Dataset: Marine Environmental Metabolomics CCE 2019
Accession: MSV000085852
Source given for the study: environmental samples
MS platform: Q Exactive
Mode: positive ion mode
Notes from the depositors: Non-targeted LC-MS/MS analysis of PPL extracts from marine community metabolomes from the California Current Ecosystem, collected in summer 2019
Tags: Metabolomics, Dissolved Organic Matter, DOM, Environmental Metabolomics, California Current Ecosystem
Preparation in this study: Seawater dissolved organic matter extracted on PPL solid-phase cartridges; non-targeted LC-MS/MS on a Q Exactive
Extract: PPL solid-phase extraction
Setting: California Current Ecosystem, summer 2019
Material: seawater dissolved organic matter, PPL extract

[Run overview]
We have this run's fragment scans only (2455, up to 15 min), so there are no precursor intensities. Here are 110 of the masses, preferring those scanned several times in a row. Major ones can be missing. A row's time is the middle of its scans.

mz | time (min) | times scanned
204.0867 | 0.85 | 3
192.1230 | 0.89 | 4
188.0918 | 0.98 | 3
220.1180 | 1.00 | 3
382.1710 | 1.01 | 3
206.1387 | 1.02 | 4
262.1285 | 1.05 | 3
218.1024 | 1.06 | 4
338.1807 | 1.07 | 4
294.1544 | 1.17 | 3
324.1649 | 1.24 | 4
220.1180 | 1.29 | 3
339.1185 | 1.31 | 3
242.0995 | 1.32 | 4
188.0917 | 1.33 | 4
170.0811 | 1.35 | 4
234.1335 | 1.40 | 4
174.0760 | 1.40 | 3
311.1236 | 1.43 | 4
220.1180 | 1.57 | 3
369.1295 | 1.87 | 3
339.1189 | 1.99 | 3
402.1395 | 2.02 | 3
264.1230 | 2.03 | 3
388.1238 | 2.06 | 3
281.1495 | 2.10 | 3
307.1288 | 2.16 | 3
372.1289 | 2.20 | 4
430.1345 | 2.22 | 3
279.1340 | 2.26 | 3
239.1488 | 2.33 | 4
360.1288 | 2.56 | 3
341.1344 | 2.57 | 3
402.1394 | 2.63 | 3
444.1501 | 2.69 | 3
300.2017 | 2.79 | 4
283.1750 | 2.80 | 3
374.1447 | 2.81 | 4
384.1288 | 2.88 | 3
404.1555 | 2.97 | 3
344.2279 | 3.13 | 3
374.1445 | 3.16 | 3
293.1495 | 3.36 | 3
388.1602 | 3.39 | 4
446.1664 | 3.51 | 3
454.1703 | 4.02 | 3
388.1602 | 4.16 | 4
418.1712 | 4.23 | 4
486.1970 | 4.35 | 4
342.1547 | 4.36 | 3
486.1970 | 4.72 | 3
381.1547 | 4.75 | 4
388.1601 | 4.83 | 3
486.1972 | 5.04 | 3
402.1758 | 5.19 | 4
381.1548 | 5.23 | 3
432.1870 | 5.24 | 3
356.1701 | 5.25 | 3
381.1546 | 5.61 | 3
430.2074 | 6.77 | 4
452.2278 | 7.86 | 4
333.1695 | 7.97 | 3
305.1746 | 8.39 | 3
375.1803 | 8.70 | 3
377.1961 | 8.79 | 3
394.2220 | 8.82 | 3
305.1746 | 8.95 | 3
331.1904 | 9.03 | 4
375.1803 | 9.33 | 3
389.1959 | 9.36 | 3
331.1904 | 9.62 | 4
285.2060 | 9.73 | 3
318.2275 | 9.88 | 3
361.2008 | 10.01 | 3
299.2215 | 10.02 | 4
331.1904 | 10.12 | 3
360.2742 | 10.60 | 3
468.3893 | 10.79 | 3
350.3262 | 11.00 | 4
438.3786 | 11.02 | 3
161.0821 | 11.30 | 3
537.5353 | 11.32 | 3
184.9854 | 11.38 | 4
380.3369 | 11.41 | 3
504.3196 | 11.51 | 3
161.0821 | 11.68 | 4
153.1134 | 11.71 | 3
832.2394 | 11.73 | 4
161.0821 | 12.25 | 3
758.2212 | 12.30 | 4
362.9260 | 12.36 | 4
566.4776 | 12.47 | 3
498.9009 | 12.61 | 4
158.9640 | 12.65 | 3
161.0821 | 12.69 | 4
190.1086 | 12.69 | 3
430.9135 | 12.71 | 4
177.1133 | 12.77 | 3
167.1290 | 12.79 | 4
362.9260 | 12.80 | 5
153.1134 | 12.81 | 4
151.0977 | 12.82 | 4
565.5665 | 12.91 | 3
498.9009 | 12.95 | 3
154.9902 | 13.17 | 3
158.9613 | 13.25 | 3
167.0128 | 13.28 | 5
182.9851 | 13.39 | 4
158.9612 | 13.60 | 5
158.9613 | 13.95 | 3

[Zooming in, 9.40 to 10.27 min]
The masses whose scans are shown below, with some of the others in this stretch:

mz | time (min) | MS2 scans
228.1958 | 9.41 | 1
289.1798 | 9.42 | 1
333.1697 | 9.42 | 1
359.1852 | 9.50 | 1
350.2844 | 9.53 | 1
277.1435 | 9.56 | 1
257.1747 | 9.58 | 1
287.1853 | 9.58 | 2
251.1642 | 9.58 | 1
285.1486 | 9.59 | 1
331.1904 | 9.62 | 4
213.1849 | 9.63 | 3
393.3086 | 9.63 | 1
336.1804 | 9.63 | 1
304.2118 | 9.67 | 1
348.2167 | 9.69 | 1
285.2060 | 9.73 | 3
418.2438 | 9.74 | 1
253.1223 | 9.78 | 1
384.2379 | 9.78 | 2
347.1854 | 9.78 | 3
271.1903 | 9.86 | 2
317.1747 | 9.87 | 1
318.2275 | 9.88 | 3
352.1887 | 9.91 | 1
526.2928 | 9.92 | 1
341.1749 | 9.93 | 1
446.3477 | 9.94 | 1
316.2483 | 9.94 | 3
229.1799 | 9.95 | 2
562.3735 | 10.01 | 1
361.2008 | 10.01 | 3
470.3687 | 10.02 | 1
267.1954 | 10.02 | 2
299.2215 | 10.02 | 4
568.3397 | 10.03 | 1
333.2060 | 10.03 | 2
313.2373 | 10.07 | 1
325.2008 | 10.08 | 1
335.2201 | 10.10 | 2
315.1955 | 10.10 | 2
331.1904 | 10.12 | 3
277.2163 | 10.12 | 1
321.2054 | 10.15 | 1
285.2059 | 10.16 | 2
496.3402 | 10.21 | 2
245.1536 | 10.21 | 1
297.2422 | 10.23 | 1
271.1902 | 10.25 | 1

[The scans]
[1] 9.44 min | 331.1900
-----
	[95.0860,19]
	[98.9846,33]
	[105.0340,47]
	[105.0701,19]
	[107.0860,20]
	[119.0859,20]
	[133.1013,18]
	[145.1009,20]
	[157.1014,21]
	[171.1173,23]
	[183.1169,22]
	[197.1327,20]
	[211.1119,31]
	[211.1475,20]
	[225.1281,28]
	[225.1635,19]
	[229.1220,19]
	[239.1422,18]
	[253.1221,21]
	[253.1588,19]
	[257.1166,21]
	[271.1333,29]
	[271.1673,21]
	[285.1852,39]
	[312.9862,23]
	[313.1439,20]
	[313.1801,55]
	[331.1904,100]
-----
Ion formula C20H27O4+; adduct and structure open. Confidence 0.98.
Annotated peaks:
  331.1904 = C20H27O4+ (precursor)
  313.1801 = C20H25O3+
  285.1852 = C19H25O2+
  271.1333 = C17H19O3+
  253.1588 = C18H21O+
  225.1281 = C16H17O+
  211.1119 = C15H15O+
  197.1327 = C15H17+
  183.1169 = C14H15+
  171.1173 = C13H15+
  157.1014 = C12H13+
  145.1009 = C11H13+
  133.1013 = C10H13+
  119.0859 = C9H11+
  107.0860 = C8H11+
  105.0701 = C8H9+
  105.0340 = C7H5O+
  95.0860 = C7H11+

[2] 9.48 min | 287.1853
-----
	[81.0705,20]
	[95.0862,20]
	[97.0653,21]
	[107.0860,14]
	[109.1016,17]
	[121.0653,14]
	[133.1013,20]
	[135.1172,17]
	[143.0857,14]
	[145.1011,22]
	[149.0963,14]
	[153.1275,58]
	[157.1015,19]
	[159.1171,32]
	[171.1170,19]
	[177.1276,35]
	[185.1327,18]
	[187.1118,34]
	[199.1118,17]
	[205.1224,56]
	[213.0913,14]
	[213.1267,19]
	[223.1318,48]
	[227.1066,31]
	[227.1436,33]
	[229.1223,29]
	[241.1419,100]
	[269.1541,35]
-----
Likely formula C15H26O5 ([M+H]+, ion C15H27O5+). Confidence 0.94.
Annotated peaks:
  205.1224 = C13H17O2+
  199.1118 = C14H15O+
  187.1118 = C13H15O+
  185.1327 = C14H17+
  177.1276 = C12H17O+
  171.1170 = C13H15+
  159.1171 = C12H15+
  157.1015 = C12H13+
  153.1275 = C10H17O+
  149.0963 = C10H13O+
  145.1011 = C11H13+
  143.0857 = C11H11+
  135.1172 = C10H15+
  133.1013 = C10H13+
  121.0653 = C8H9O+
  109.1016 = C8H13+
  107.0860 = C8H11+
  97.0653 = C6H9O+
  95.0862 = C7H11+
  81.0705 = C6H9+

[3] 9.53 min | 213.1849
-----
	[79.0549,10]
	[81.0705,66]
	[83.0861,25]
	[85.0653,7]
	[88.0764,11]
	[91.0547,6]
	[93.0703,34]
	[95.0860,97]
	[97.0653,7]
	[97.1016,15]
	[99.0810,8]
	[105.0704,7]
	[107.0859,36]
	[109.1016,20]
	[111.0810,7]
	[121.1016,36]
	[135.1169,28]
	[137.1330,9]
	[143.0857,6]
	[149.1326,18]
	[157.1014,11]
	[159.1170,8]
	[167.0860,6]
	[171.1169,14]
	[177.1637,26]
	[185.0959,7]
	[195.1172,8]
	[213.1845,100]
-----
Likely formula C13H24O2 ([M+H]+, ion C13H25O2+). Confidence 0.89.
Annotated peaks:
  213.1845 = C13H25O2+ (precursor)
  177.1637 = C13H21+
  149.1326 = C11H17+
  137.1330 = C10H17+
  135.1169 = C10H15+
  111.0810 = C7H11O+
  109.1016 = C8H13+
  107.0859 = C8H11+
  105.0704 = C8H9+
  99.0810 = C6H11O+
  97.1016 = C7H13+
  97.0653 = C6H9O+
  95.0860 = C7H11+
  93.0703 = C7H9+
  91.0547 = C7H7+
  85.0653 = C5H9O+
  83.0861 = C6H11+
  81.0705 = C6H9+
  79.0549 = C6H7+

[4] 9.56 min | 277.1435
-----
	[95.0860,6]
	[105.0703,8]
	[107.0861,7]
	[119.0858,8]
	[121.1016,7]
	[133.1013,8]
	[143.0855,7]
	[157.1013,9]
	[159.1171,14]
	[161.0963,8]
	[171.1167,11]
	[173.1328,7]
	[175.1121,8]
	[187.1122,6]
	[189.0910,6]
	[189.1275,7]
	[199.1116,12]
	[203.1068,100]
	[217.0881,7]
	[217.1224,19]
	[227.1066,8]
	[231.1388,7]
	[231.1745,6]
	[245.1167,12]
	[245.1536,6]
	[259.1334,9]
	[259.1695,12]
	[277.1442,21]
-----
Ion formula C16H21O4+; adduct and structure open. Confidence 1.00.
Annotated peaks:
  277.1442 = C16H21O4+ (precursor)
  259.1334 = C16H19O3+
  231.1388 = C15H19O2+
  227.1066 = C15H15O2+
  217.1224 = C14H17O2+
  203.1068 = C13H15O2+
  199.1116 = C14H15O+
  189.1275 = C13H17O+
  189.0910 = C12H13O2+
  187.1122 = C13H15O+
  175.1121 = C12H15O+
  173.1328 = C13H17+
  171.1167 = C13H15+
  161.0963 = C11H13O+
  159.1171 = C12H15+
  157.1013 = C12H13+
  143.0855 = C11H11+
  133.1013 = C10H13+
  121.1016 = C9H13+
  119.0858 = C9H11+
  107.0861 = C8H11+
  105.0703 = C8H9+
  95.0860 = C7H11+

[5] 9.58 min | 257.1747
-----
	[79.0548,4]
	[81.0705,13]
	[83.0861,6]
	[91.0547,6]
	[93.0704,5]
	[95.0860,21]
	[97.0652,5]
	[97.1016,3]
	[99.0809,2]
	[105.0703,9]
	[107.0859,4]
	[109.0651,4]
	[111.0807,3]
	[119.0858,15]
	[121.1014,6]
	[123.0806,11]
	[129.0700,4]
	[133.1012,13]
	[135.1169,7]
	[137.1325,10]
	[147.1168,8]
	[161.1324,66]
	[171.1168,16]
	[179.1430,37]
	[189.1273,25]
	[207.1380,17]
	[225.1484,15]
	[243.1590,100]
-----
A weak lead: FA 13:2;O2 methyl ester, C14H24O4, [M+H]+. Confidence 0.56.
Annotated peaks:
  243.1590 = C13H23O4+
  225.1484 = C13H21O3+
  207.1380 = C13H19O2+
  189.1273 = C13H17O+
  179.1430 = C12H19O+
  171.1168 = C13H15+
  161.1324 = C12H17+
  147.1168 = C11H15+
  137.1325 = C10H17+
  135.1169 = C10H15+
  133.1012 = C10H13+
  123.0806 = C8H11O+
  121.1014 = C9H13+
  119.0858 = C9H11+
  107.0859 = C8H11+
  105.0703 = C8H9+
  97.0652 = C6H9O+
  95.0860 = C7H11+
  93.0704 = C7H9+
  91.0547 = C7H7+
  83.0861 = C6H11+
  81.0705 = C6H9+

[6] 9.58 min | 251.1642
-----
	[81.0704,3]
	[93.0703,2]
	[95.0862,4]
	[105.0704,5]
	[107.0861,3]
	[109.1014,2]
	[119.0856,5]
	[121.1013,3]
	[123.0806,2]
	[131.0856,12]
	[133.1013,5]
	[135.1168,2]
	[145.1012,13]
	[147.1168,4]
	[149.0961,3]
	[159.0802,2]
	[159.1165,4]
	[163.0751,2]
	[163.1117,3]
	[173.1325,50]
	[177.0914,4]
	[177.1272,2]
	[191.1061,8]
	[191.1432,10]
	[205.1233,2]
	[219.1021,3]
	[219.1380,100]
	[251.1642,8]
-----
Likely formula C15H22O3 ([M+H]+, ion C15H23O3+). Confidence 0.93.
Structure candidates for C15H22O3 [M+H]+, most likely first:
  C=C1C2CCC(C)(C)C1CCC(=O)C2C(=O)OC (0.06)
  3-(2-adamantyl)-2-(methoxymethyl)prop-2-enoic acid, COCC(=CC1C2CC3CC(C2)CC1C3)C(=O)O (0.04)
  other (0.90)
Annotated peaks:
  251.1642 = C15H23O3+ (precursor)
  219.1380 = C14H19O2+
  191.1432 = C13H19O+
  173.1325 = C13H17+
  147.1168 = C11H15+
  145.1012 = C11H13+
  133.1013 = C10H13+
  131.0856 = C10H11+
  119.0856 = C9H11+
  105.0704 = C8H9+

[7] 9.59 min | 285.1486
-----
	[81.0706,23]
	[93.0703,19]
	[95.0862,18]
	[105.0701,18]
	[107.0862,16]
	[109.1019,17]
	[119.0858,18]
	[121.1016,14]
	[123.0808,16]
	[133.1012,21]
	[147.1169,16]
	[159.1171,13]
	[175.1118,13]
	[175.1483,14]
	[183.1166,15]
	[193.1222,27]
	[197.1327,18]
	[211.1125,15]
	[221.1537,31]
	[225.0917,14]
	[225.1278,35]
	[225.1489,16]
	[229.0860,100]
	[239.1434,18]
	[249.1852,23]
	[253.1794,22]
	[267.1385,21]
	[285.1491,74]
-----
Ion formula C18H21O3+; adduct and structure open. Confidence 1.00.
Annotated peaks:
  285.1491 = C18H21O3+ (precursor)
  267.1385 = C18H19O2+
  239.1434 = C17H19O+
  229.0860 = C14H13O3+
  225.1278 = C16H17O+
  225.0917 = C15H13O2+
  211.1125 = C15H15O+
  197.1327 = C15H17+
  193.1222 = C12H17O2+
  183.1166 = C14H15+
  175.1118 = C12H15O+
  159.1171 = C12H15+
  147.1169 = C11H15+
  133.1012 = C10H13+
  123.0808 = C8H11O+
  121.1016 = C9H13+
  119.0858 = C9H11+
  109.1019 = C8H13+
  107.0862 = C8H11+
  105.0701 = C8H9+
  95.0862 = C7H11+
  93.0703 = C7H9+
  81.0706 = C6H9+

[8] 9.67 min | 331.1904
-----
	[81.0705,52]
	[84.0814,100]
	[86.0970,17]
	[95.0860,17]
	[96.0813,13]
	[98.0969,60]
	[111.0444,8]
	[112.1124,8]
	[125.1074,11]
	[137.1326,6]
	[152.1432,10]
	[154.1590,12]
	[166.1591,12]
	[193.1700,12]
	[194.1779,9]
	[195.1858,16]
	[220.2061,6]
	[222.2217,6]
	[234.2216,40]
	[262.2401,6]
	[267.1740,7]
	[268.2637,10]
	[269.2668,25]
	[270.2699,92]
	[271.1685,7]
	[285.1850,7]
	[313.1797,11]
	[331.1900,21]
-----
Small ions: 166.1591 C11H20N+, 154.1590 C10H20N+, 137.1326 C10H17+, 125.1074 C7H13N2+, 112.1124 C7H14N+, 111.0444 C6H7O2+, 98.0969 C6H12N+, 96.0813 C6H10N+, 95.0860 C7H11+, 86.0970 C5H12N+, 84.0814 C5H10N+, 81.0705 C6H9+. No formula scored well. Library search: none.

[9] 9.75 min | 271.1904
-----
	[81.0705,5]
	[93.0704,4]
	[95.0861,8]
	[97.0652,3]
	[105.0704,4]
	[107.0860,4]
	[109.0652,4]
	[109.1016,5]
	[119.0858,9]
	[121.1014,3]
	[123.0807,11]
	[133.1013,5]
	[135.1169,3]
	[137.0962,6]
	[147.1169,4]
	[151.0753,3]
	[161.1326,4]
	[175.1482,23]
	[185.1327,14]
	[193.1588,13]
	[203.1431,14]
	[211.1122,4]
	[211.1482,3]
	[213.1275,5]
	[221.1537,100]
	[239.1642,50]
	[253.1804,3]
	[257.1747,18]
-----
A weak lead: FA 14:2;O2 methyl ester, C15H26O4, [M+H]+. Confidence 0.53.
Annotated peaks:
  257.1747 = C14H25O4+
  239.1642 = C14H23O3+
  221.1537 = C14H21O2+
  203.1431 = C14H19O+
  193.1588 = C13H21O+
  185.1327 = C14H17+
  175.1482 = C13H19+
  137.0962 = C9H13O+
  133.1013 = C10H13+
  123.0807 = C8H11O+
  119.0858 = C9H11+
  109.1016 = C8H13+
  109.0652 = C7H9O+
  107.0860 = C8H11+
  95.0861 = C7H11+
  81.0705 = C6H9+

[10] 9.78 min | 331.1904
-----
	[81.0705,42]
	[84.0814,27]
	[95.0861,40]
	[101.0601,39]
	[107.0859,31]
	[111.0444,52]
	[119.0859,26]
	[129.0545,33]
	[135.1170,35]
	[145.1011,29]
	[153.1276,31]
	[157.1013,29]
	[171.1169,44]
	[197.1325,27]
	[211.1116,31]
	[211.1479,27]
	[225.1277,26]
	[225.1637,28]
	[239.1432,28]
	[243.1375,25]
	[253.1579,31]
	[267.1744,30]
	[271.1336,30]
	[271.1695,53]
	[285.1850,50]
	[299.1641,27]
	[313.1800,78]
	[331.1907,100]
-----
Losses from the precursor: H2O to 313.1800, CH2O2 to 285.1850, C2H4O2 to 271.1695, CH2O2 + H2O to 267.1744. Small ions: 171.1169 C13H15+, 157.1013 C12H13+, 153.1276 C10H17O+, 145.1011 C11H13+, 135.1170 C10H15+, 119.0859 C9H11+, 111.0444 C6H7O2+, 107.0859 C8H11+, 101.0601 C5H9O2+, 95.0861 C7H11+, 84.0814 C5H10N+, 81.0705 C6H9+. No formula scored well. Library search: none.

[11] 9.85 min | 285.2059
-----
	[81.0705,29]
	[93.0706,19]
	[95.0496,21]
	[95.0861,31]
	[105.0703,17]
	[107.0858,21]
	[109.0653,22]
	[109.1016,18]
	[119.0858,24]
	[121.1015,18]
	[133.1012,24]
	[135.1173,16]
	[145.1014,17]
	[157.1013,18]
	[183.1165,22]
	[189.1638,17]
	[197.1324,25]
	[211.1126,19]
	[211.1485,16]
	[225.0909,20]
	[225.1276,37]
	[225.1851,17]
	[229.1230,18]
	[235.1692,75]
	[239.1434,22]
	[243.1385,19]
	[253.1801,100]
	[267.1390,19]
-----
Likely formula C16H28O4 ([M+H]+, ion C16H29O4+). Confidence 0.80.
Annotated peaks:
  253.1801 = C15H25O3+
  235.1692 = C15H23O2+
  225.1851 = C14H25O2+
  197.1324 = C15H17+
  189.1638 = C14H21+
  183.1165 = C14H15+
  145.1014 = C11H13+
  135.1173 = C10H15+
  133.1012 = C10H13+
  121.1015 = C9H13+
  119.0858 = C9H11+
  109.1016 = C8H13+
  109.0653 = C7H9O+
  107.0858 = C8H11+
  105.0703 = C8H9+
  95.0861 = C7H11+
  95.0496 = C6H7O+
  93.0706 = C7H9+
  81.0705 = C6H9+

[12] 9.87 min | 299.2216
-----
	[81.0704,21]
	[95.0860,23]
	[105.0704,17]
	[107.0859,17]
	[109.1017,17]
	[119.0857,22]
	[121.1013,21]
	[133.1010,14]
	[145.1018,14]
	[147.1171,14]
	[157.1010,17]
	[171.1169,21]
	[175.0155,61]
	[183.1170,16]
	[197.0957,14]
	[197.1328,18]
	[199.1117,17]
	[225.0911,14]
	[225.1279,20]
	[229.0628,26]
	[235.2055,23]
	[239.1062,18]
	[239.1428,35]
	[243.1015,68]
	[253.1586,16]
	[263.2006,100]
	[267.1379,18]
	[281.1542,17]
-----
Likely formula C17H30O4 ([M+H]+, ion C17H31O4+). Confidence 0.82.
Annotated peaks:
  263.2006 = C17H27O2+
  235.2055 = C16H27O+
  197.1328 = C15H17+
  183.1170 = C14H15+
  157.1010 = C12H13+
  147.1171 = C11H15+
  145.1018 = C11H13+
  133.1010 = C10H13+
  121.1013 = C9H13+
  119.0857 = C9H11+
  109.1017 = C8H13+
  107.0859 = C8H11+
  105.0704 = C8H9+
  95.0860 = C7H11+
  81.0704 = C6H9+

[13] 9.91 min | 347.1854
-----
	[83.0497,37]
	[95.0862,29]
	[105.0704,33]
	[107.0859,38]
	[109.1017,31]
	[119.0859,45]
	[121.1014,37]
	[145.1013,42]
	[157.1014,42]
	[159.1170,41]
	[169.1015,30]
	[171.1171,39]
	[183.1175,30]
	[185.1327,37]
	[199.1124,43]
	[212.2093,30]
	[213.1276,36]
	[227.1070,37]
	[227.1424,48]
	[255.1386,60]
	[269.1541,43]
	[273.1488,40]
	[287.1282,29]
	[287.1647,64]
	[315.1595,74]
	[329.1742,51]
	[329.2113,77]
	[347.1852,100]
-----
Ion formula C20H27O5+; adduct and structure open. Confidence 1.00.
Annotated peaks:
  347.1852 = C20H27O5+ (precursor)
  315.1595 = C19H23O4+
  287.1647 = C18H23O3+
  287.1282 = C17H19O4+
  273.1488 = C17H21O3+
  269.1541 = C18H21O2+
  255.1386 = C17H19O2+
  227.1070 = C15H15O2+
  213.1276 = C15H17O+
  199.1124 = C14H15O+
  185.1327 = C14H17+
  183.1175 = C14H15+
  171.1171 = C13H15+
  169.1015 = C13H13+
  159.1170 = C12H15+
  157.1014 = C12H13+
  145.1013 = C11H13+
  121.1014 = C9H13+
  119.0859 = C9H11+
  109.1017 = C8H13+
  107.0859 = C8H11+
  105.0704 = C8H9+
  95.0862 = C7H11+
  83.0497 = C5H7O+

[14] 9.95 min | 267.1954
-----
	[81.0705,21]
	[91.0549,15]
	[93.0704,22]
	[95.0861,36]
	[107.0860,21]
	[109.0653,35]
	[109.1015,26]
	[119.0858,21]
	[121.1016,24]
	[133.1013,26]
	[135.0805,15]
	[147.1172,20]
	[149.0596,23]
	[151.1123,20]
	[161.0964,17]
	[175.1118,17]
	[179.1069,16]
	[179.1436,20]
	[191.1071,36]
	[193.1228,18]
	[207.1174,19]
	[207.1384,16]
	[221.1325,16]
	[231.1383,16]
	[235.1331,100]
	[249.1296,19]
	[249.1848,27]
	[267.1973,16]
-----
Likely formula C16H26O3 ([M+H]+, ion C16H27O3+). Confidence 0.76.
Annotated peaks:
  267.1973 = C16H27O3+ (precursor)
  249.1848 = C16H25O2+
  207.1384 = C13H19O2+
  193.1228 = C12H17O2+
  179.1436 = C12H19O+
  179.1069 = C11H15O2+
  151.1123 = C10H15O+
  147.1172 = C11H15+
  135.0805 = C9H11O+
  133.1013 = C10H13+
  121.1016 = C9H13+
  119.0858 = C9H11+
  109.1015 = C8H13+
  109.0653 = C7H9O+
  107.0860 = C8H11+
  95.0861 = C7H11+
  93.0704 = C7H9+
  91.0549 = C7H7+
  81.0705 = C6H9+

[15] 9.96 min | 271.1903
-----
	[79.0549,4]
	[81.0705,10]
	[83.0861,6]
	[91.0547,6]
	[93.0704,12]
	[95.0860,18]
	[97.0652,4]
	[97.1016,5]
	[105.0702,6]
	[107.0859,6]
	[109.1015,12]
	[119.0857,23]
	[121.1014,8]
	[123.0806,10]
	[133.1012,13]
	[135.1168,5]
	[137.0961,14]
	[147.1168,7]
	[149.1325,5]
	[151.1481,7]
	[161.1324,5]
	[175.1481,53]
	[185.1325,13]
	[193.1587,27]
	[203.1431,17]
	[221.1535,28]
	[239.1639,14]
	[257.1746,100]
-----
Ion formula C15H27O4+; adduct and structure open. Confidence 1.00.
Annotated peaks:
  221.1535 = C14H21O2+
  203.1431 = C14H19O+
  193.1587 = C13H21O+
  185.1325 = C14H17+
  175.1481 = C13H19+
  161.1324 = C12H17+
  151.1481 = C11H19+
  149.1325 = C11H17+
  147.1168 = C11H15+
  137.0961 = C9H13O+
  135.1168 = C10H15+
  133.1012 = C10H13+
  123.0806 = C8H11O+
  121.1014 = C9H13+
  119.0857 = C9H11+
  109.1015 = C8H13+
  107.0859 = C8H11+
  105.0702 = C8H9+
  97.1016 = C7H13+
  97.0652 = C6H9O+
  95.0860 = C7H11+
  93.0704 = C7H9+
  91.0547 = C7H7+
  83.0861 = C6H11+
  81.0705 = C6H9+
  79.0549 = C6H7+

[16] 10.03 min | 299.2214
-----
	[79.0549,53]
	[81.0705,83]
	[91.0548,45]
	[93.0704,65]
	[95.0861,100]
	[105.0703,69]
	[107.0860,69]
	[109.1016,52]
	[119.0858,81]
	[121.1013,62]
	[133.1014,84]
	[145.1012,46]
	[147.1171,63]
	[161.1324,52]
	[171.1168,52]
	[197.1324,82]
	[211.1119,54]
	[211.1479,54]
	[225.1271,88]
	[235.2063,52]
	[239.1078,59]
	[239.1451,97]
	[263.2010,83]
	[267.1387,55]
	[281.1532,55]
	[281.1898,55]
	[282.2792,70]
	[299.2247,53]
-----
A weak lead: FA 16:2;O2 methyl ester, C17H30O4, [M+H]+. This scan alone may not settle the call. Confidence 0.51.
Annotated peaks:
  299.2247 = C17H31O4+ (precursor)
  263.2010 = C17H27O2+
  235.2063 = C16H27O+
  211.1479 = C16H19+
  197.1324 = C15H17+
  161.1324 = C12H17+
  147.1171 = C11H15+
  145.1012 = C11H13+
  133.1014 = C10H13+
  121.1013 = C9H13+
  119.0858 = C9H11+
  109.1016 = C8H13+
  107.0860 = C8H11+
  105.0703 = C8H9+
  95.0861 = C7H11+
  93.0704 = C7H9+
  91.0548 = C7H7+
  81.0705 = C6H9+
  79.0549 = C6H7+

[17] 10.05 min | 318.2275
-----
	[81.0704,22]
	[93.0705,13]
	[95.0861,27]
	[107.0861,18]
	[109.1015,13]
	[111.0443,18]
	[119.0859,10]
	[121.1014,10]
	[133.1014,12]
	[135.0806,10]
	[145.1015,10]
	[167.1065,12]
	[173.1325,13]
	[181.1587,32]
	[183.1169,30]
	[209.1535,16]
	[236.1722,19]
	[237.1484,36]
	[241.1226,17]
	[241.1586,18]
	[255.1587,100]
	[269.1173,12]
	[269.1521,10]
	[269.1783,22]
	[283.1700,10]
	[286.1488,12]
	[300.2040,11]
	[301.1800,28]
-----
Ion formula probably C16H32NO5+.

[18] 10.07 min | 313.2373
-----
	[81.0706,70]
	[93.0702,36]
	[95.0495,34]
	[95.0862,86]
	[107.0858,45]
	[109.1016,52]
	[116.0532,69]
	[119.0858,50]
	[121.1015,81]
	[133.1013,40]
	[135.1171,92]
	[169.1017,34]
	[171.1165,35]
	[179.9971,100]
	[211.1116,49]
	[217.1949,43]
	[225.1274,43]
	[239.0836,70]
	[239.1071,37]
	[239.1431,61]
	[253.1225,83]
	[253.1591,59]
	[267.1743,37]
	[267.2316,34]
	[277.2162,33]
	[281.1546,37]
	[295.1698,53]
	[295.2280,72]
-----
Ion formula C18H33O4+; adduct and structure open. Confidence 0.99.
Annotated peaks:
  295.2280 = C18H31O3+
  277.2162 = C18H29O2+
  217.1949 = C16H25+
  171.1165 = C13H15+
  169.1017 = C13H13+
  135.1171 = C10H15+
  133.1013 = C10H13+
  121.1015 = C9H13+
  119.0858 = C9H11+
  109.1016 = C8H13+
  107.0858 = C8H11+
  95.0862 = C7H11+
  95.0495 = C6H7O+
  93.0702 = C7H9+
  81.0706 = C6H9+

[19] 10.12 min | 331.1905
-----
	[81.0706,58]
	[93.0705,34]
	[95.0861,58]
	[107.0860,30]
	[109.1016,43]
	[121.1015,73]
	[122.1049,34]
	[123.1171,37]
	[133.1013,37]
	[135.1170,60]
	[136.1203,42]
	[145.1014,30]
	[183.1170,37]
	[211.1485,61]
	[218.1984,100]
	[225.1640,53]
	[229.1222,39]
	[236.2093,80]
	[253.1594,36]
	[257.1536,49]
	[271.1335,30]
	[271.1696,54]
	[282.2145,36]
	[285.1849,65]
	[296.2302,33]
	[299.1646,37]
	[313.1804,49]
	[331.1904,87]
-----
Ion formula C20H27O4+; adduct and structure open. Confidence 0.99.
Structure candidates, most likely first:
  Gibberellin A9 methyl ester, C=C1CC23CC1CCC2C12CCCC(C)(C(=O)O1)C2C3C(=O)OC as [M+H]+ (0.15)
  C=C1CC23CC1CCC2C1=CCCC(C)(C(=O)O)C1C3C(=O)OC as [M+H]+ (0.14)
  C=C1CC23CC1CCC2C12CCC(OC1=O)C(C)C2C3C(=O)OC as [M+H]+ (0.11)
  COC(=O)C1(C)CCCC2(C)C1CCC13CC(CCC12)C(=O)OC3=O as [M+H-H2O]+ (0.05)
  other (0.55)
Annotated peaks:
  331.1904 = C20H27O4+ (precursor)
  313.1804 = C20H25O3+
  299.1646 = C19H23O3+
  285.1849 = C19H25O2+
  271.1696 = C18H23O2+
  271.1335 = C17H19O3+
  257.1536 = C17H21O2+
  253.1594 = C18H21O+
  229.1222 = C15H17O2+
  225.1640 = C17H21+
  211.1485 = C16H19+
  183.1170 = C14H15+
  145.1014 = C11H13+
  135.1170 = C10H15+
  133.1013 = C10H13+
  123.1171 = C9H15+
  121.1015 = C9H13+
  109.1016 = C8H13+
  107.0860 = C8H11+
  95.0861 = C7H11+
  93.0705 = C7H9+
  81.0706 = C6H9+

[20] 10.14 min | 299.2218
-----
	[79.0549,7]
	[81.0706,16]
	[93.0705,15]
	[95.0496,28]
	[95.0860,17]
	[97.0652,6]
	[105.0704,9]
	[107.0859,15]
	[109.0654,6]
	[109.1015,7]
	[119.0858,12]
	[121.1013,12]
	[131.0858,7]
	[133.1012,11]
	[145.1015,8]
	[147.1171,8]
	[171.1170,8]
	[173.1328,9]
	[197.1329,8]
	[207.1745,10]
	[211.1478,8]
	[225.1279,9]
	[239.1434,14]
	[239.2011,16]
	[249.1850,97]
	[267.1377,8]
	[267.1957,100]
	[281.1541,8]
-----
Likely formula C17H30O4 ([M+H]+, ion C17H31O4+). Confidence 0.94.
Annotated peaks:
  267.1957 = C16H27O3+
  249.1850 = C16H25O2+
  239.2011 = C15H27O2+
  207.1745 = C14H23O+
  197.1329 = C15H17+
  147.1171 = C11H15+
  145.1015 = C11H13+
  133.1012 = C10H13+
  131.0858 = C10H11+
  121.1013 = C9H13+
  119.0858 = C9H11+
  109.1015 = C8H13+
  109.0654 = C7H9O+
  107.0859 = C8H11+
  105.0704 = C8H9+
  97.0652 = C6H9O+
  95.0860 = C7H11+
  95.0496 = C6H7O+
  93.0705 = C7H9+
  81.0706 = C6H9+
  79.0549 = C6H7+

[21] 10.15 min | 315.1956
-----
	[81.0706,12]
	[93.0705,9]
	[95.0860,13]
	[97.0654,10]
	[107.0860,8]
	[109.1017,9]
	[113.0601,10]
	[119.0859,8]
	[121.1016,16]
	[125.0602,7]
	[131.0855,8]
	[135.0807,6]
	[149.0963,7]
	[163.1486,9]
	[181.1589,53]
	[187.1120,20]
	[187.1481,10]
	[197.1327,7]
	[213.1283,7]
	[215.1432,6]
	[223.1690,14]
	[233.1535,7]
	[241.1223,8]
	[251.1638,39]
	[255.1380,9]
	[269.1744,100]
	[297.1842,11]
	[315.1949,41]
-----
Ion formula C20H27O3+; adduct and structure open.

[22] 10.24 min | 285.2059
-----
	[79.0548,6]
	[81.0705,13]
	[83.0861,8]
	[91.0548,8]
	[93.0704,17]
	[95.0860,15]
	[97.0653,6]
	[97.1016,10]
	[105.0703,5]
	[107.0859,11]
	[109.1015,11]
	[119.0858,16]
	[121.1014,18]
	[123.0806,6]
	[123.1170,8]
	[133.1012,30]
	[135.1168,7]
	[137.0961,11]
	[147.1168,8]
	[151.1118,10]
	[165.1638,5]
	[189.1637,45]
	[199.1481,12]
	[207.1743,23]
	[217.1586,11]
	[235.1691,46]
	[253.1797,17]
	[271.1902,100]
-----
Likely formula C16H28O4 ([M+H]+, ion C16H29O4+). Confidence 0.90.
Annotated peaks:
  253.1797 = C15H25O3+
  235.1691 = C15H23O2+
  217.1586 = C15H21O+
  207.1743 = C14H23O+
  199.1481 = C15H19+
  189.1637 = C14H21+
  165.1638 = C12H21+
  151.1118 = C10H15O+
  147.1168 = C11H15+
  137.0961 = C9H13O+
  135.1168 = C10H15+
  133.1012 = C10H13+
  123.1170 = C9H15+
  123.0806 = C8H11O+
  121.1014 = C9H13+
  119.0858 = C9H11+
  109.1015 = C8H13+
  107.0859 = C8H11+
  105.0703 = C8H9+
  97.1016 = C7H13+
  97.0653 = C6H9O+
  95.0860 = C7H11+
  93.0704 = C7H9+
  91.0548 = C7H7+
  83.0861 = C6H11+
  81.0705 = C6H9+
  79.0548 = C6H7+

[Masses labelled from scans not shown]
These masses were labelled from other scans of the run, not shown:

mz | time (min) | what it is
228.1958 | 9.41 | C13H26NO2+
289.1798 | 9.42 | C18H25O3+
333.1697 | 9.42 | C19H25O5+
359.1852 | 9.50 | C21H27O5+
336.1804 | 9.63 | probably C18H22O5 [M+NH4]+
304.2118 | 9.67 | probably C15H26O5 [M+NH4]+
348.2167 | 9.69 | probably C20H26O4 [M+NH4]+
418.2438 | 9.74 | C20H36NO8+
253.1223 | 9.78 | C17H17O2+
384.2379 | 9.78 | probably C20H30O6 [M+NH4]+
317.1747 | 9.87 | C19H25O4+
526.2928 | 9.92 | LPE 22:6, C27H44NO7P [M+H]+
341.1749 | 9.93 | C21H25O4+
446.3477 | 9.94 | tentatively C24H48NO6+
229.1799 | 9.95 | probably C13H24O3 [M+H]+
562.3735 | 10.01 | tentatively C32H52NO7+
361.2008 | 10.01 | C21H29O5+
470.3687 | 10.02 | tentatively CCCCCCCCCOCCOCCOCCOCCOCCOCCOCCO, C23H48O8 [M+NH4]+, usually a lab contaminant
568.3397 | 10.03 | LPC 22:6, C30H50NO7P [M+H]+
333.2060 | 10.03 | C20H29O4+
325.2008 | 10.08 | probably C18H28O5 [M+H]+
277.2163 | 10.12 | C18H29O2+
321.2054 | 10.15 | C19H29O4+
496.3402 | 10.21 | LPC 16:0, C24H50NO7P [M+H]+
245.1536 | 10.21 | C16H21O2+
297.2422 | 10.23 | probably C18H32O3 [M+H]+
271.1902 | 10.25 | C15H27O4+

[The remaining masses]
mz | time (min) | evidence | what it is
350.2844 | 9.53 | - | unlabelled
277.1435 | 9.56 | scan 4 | C16H21O4+
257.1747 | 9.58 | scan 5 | tentatively FA 13:2;O2 methyl ester, C14H24O4 [M+H]+
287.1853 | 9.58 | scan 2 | probably C15H26O5 [M+H]+
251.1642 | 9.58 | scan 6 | probably C15H22O3 [M+H]+
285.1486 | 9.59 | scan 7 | C18H21O3+
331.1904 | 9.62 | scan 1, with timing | probably [M+H]+ of the molecule that gives 348.2167 (C20H26O4)
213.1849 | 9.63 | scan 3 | probably C13H24O2 [M+H]+
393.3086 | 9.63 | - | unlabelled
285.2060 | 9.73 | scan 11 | probably C16H28O4 [M+H]+
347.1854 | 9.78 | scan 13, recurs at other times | C20H27O5+ (perhaps background, or a peak's tail)
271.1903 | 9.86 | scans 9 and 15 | tentatively FA 14:2;O2 methyl ester, C15H26O4 [M+H]+
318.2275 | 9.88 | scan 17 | tentatively C16H32NO5+
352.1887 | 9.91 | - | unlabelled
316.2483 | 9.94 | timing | probably [M+NH4]+ of the molecule that gives 299.2215 (tentatively FA 16:2;O2 methyl ester)
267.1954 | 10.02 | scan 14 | probably C16H26O3 [M+H]+
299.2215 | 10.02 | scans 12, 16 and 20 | tentatively FA 16:2;O2 methyl ester, C17H30O4 [M+H]+
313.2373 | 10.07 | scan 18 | C18H33O4+
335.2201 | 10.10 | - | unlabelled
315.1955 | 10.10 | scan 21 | probably C20H27O3+
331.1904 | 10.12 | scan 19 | C20H27O4+
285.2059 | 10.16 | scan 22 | probably C16H28O4 [M+H]+

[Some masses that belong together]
- At 9.69 min, 2 masses probably come from one molecule, C20H26O4: 348.2167 [M+NH4]+ and 331.1904 [M+H]+.
- At 10.02 min, 2 masses probably come from one molecule, tentatively FA 16:2;O2 methyl ester (C17H30O4): 299.2215 [M+H]+ and 316.2483 [M+NH4]+.